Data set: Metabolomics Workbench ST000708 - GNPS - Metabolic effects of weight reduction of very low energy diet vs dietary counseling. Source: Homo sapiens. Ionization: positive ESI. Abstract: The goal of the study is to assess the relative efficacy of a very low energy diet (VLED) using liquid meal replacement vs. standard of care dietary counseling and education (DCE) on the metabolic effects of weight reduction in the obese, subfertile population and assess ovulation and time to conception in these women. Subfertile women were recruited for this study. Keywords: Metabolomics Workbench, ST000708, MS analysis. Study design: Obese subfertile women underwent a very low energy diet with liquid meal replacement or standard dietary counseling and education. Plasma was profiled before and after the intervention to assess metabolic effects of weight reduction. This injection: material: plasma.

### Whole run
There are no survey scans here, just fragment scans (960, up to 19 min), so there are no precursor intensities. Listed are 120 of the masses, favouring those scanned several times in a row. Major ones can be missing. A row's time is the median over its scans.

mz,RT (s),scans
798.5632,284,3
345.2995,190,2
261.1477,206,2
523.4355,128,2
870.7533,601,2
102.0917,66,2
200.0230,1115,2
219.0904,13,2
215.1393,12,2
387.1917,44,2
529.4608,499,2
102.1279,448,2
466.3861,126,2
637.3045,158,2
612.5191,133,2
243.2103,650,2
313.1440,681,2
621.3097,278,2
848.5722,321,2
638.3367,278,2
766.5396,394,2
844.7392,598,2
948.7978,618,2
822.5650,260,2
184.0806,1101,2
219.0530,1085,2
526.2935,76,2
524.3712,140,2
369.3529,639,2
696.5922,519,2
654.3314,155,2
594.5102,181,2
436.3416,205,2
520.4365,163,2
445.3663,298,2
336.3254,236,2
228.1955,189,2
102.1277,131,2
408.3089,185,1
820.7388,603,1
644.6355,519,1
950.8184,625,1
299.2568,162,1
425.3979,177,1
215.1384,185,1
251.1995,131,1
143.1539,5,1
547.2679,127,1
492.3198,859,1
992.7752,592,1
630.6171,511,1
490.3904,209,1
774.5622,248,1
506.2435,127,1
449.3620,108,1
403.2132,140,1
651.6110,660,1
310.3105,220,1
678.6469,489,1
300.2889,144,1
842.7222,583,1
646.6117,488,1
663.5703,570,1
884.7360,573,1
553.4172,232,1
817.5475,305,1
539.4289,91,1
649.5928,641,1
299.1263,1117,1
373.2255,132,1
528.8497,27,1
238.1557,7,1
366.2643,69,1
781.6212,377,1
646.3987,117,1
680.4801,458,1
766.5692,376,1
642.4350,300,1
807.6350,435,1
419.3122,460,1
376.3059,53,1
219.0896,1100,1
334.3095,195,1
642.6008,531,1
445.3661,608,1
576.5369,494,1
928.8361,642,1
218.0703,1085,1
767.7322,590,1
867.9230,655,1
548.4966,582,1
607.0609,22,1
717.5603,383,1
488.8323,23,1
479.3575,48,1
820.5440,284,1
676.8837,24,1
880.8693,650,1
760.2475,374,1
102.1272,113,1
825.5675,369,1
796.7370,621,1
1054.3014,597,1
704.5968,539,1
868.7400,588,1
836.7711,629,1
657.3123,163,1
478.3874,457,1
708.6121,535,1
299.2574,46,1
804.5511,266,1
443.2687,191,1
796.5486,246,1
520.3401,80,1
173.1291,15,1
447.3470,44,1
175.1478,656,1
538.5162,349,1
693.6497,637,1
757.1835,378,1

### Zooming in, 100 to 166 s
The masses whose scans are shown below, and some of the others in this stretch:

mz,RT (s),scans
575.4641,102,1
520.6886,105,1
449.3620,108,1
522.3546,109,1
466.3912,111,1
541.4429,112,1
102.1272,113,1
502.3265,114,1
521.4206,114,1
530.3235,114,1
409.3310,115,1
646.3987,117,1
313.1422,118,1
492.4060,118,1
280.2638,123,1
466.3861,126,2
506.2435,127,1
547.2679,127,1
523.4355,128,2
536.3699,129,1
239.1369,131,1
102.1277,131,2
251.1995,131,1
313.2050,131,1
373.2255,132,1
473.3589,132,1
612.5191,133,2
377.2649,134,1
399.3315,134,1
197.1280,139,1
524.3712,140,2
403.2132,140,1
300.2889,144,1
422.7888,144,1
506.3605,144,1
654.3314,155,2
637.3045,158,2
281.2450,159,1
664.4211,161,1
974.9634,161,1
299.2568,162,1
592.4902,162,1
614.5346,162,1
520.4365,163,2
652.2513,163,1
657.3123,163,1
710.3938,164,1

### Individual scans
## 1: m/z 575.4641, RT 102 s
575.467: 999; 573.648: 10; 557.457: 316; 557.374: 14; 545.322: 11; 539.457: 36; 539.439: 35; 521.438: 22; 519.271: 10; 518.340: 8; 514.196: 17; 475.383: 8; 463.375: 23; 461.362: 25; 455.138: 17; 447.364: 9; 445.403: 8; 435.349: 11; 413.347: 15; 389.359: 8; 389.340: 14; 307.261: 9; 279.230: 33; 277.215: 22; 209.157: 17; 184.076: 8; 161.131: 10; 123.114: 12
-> Tentative composition C36H63O5+. This scan alone may not settle the call. Estimated probability 0.73.
Peaks:
  277.215 C18H29O2+
  279.230 C18H31O2+
  389.340 C26H45O2+
  461.362 C29H49O4+
  463.375 C29H51O4+
  521.438 C36H57O2+ (loss of 3 H2O)
  557.457 C36H61O4+ (loss of H2O)
  575.467 C36H63O5+ (precursor)

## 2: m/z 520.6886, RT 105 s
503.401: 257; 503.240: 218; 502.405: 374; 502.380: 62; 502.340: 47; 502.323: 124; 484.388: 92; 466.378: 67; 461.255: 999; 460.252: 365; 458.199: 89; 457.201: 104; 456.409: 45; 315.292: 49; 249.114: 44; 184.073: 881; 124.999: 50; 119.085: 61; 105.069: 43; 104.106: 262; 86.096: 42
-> By mass alone: 119.085 C9H11+, 104.106 C5H14NO+.

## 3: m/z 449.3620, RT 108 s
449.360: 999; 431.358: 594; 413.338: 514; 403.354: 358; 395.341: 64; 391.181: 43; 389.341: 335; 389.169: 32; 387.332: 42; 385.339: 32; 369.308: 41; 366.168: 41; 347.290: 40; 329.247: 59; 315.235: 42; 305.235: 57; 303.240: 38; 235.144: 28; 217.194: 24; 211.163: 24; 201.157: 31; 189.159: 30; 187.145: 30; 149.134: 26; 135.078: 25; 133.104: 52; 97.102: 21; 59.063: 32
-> Composition C28H49O4+; not identified further. This ion alone may not settle the call.

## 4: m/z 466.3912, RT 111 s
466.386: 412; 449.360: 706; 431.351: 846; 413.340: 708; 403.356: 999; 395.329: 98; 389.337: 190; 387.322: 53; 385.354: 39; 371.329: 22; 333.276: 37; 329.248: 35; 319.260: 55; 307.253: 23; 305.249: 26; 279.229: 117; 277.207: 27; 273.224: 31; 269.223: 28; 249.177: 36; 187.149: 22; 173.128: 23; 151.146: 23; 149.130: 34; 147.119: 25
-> Tentatively the lipid FA 28:4;O2 (C28H48O4, [M+NH4]+). Estimated probability 0.59.
Peaks:
  395.329 C28H43O+
  403.356 C27H47O2+ (loss of CH5NO2)
  413.340 C28H45O2+ (loss of 2 H2O + NH3)
  431.351 C28H47O3+ (loss of H2O + NH3)
  449.360 C28H49O4+ (loss of NH3)
  466.386 C28H52NO4+ (precursor)

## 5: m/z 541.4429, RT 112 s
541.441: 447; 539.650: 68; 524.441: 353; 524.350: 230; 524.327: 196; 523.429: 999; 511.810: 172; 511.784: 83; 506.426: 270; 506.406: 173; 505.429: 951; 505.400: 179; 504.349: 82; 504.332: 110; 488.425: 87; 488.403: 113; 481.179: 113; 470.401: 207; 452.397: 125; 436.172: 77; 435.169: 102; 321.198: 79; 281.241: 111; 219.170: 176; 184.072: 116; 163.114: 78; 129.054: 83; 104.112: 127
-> Losses from the precursor: H2O to 523.429, H2O + NH3 to 506.406.

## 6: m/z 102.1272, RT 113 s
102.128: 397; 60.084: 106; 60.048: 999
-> Tentative composition C6H16N+. Some main peaks are unassigned, so the spectrum may be mixed.

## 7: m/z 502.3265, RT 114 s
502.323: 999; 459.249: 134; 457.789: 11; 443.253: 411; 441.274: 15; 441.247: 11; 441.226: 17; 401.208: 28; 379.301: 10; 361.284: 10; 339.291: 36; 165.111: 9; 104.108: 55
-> Likely the lipid LPC O-16:1 (C24H50NO6P, [M+Na]+). This scan alone may not settle the call. Estimated probability 0.77.
Peaks:
  104.108 C5H14NO+
  401.208 C18H35NaO6P+
  443.253 C21H41NaO6P+ (loss of C3H9N)
  502.323 C24H50NNaO6P+ (precursor)

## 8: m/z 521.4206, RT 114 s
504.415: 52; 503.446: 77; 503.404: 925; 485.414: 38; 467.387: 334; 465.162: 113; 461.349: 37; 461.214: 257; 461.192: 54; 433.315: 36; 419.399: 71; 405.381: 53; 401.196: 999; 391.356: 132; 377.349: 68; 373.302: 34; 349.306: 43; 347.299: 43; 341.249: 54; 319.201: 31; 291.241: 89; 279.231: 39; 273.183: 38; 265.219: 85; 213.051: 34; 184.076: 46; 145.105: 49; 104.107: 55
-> Losses from the precursor: 3 H2O to 467.387. By mass alone: 104.107 C5H14NO+.

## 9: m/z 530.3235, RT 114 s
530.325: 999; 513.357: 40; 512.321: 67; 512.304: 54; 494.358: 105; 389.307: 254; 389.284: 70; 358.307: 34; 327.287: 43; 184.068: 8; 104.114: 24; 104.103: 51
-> Lipid: LPE 22:4 (C27H48NO7P, [M+H]+).
Peaks:
  327.287 C20H39O3+
  389.307 C25H41O3+
  530.325 C27H49NO7P+ (precursor)

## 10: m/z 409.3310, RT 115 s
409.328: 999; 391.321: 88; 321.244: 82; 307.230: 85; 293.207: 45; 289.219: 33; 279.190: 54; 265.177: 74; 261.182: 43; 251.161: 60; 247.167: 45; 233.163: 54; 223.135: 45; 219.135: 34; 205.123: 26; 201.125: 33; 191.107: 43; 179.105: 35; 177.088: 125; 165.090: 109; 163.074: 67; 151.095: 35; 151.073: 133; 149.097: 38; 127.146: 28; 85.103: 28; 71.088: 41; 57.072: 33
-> Tentative composition C25H45O4+. This scan alone may not settle the call.

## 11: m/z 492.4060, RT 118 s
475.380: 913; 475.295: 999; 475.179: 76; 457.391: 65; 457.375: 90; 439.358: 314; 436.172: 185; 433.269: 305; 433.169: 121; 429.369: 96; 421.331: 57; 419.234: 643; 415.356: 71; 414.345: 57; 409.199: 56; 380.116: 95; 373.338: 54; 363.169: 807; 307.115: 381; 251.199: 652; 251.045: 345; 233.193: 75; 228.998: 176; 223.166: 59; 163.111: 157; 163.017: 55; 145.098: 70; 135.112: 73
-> Losses from the precursor: NH3 to 475.380. By mass alone: 135.112 C5H15N2O2+.

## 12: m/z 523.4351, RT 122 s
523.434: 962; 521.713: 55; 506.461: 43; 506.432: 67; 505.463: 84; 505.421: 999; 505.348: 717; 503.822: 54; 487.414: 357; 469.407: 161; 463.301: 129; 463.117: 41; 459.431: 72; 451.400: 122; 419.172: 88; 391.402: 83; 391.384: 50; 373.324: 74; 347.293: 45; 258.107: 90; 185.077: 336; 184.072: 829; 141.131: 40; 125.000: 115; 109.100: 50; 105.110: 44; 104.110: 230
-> Losses from the precursor: H2O to 505.421, 2 H2O to 487.414.

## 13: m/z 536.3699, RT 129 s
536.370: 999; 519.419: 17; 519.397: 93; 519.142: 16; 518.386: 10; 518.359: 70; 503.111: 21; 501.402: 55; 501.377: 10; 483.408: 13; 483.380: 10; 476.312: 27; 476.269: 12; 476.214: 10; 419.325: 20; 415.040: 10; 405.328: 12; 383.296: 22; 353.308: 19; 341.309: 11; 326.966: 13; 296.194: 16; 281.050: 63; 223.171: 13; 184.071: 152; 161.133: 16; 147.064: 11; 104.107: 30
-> lysophosphatidylcholine; LPC 19:1; C27H54NO7P; [M+H]+. Double-bond position and branching are not determined.
Peaks:
  104.107 C5H14NO+
  147.064 C6H11O4+
  161.133 C12H17+
  353.308 C25H39N+•
  383.296 C26H39O2+
  476.312 C24H47NO6P+ (loss of C3H8O)
  518.359 C27H53NO6P+ (loss of H2O)
  536.370 C27H55NO7P+ (precursor)

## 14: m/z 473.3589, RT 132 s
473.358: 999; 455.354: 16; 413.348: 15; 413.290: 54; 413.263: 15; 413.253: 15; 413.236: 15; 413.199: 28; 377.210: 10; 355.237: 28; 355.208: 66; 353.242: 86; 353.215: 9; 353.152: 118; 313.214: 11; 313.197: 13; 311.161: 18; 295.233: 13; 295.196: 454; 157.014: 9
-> Tentative composition C28H50NaO4+. This ion alone may not settle the call.

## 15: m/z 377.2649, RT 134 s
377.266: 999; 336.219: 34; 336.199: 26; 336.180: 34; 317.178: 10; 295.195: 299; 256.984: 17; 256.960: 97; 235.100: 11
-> Tentative composition C21H38NaO4+. This ion alone may not settle the call.

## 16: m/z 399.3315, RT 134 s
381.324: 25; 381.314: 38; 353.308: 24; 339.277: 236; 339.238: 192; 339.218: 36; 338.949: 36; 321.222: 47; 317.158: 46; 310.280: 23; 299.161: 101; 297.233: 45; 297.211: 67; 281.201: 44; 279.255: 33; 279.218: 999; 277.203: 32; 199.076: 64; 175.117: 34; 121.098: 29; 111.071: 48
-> Tentative formulas, best first: C21H43N4O3+, score 0.32.

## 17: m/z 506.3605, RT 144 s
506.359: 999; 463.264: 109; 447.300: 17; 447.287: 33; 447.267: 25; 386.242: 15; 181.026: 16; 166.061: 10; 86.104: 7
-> Composition C26H53NO6P+; not identified further. This ion alone may not settle the call.

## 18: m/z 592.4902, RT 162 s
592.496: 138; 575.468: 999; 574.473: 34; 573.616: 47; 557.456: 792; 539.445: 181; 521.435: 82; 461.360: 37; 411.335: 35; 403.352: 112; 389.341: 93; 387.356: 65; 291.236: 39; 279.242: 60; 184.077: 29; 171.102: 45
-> C36H66NO5+; most likely C36H62O5 as [M+NH4]+. No structure assigned. Estimated probability 0.91.
Peaks:
  171.102 C9H15O3+
  389.341 C26H45O2+
  521.435 C36H57O2+
  539.445 C36H59O3+ (loss of 2 H2O + NH3)
  557.456 C36H61O4+ (loss of H2O + NH3)
  575.468 C36H63O5+ (loss of NH3)
  592.496 C36H66NO5+ (precursor)

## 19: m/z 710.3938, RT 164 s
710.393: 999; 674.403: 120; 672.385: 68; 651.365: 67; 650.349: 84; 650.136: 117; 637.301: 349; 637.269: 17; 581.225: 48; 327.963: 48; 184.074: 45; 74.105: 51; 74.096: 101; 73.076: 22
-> By mass alone: 74.096 C4H12N+, 73.076 C3H9N2+.

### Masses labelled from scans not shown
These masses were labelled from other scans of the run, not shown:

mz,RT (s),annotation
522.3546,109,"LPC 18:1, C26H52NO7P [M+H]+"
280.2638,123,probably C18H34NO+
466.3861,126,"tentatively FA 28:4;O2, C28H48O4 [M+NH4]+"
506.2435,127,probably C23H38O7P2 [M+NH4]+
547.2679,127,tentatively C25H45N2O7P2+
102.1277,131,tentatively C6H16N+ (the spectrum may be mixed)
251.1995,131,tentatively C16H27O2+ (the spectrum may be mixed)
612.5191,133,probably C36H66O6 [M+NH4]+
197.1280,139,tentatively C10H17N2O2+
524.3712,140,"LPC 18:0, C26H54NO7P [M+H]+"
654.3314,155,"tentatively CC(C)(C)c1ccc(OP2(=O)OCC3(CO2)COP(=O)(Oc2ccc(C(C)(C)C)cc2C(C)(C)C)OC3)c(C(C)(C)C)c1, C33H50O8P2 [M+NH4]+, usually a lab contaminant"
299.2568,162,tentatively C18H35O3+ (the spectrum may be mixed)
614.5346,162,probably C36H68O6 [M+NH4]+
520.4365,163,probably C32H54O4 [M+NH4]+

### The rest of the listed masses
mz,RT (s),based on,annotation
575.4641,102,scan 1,tentatively C36H63O5+
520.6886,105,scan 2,no label
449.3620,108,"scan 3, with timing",probably [M+H]+ of the molecule that gives 466.3912 (tentatively FA 28:4;O2)
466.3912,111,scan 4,"tentatively FA 28:4;O2, C28H48O4 [M+NH4]+"
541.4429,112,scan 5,no label
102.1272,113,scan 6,tentatively C6H16N+ (the spectrum may be mixed)
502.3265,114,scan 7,"likely LPC O-16:1, C24H50NO6P [M+Na]+"
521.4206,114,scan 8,no label
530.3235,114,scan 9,"LPE 22:4, C27H48NO7P [M+H]+"
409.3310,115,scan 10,tentatively C25H45O4+
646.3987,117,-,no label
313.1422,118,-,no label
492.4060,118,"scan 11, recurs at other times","no label (perhaps background, or a peak's tail)"
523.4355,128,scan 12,no label
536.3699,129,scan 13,"LPC 19:1, C27H54NO7P [M+H]+"
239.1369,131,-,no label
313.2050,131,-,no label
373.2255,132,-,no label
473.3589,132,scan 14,tentatively C28H50NaO4+
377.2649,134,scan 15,tentatively C21H38NaO4+
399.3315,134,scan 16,no label
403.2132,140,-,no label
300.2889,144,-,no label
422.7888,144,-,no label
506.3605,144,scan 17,probably C26H53NO6P+
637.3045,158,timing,"probably [M+H]+ of the molecule that gives 654.3314 (C33H50O8P2), usually a lab contaminant"
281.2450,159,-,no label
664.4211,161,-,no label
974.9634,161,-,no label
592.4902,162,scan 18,probably C36H62O5 [M+NH4]+
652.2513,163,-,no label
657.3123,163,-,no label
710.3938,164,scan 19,no label

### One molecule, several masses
- At 111 s, 2 masses probably come from one molecule, tentatively FA 28:4;O2 (C28H48O4): 466.3912 [M+NH4]+ and 449.3620 [M+H]+.
- At 155 s, 2 masses probably come from one molecule, tentatively CC(C)(C)c1ccc(OP2(=O)OCC3(CO2)COP(=O)(Oc2ccc(C(C)(C)C)cc2C(C)(C)C)OC3)c(C(C)(C)C)c1 (C33H50O8P2), usually a lab contaminant: 654.3314 [M+NH4]+ and 637.3045 [M+H]+.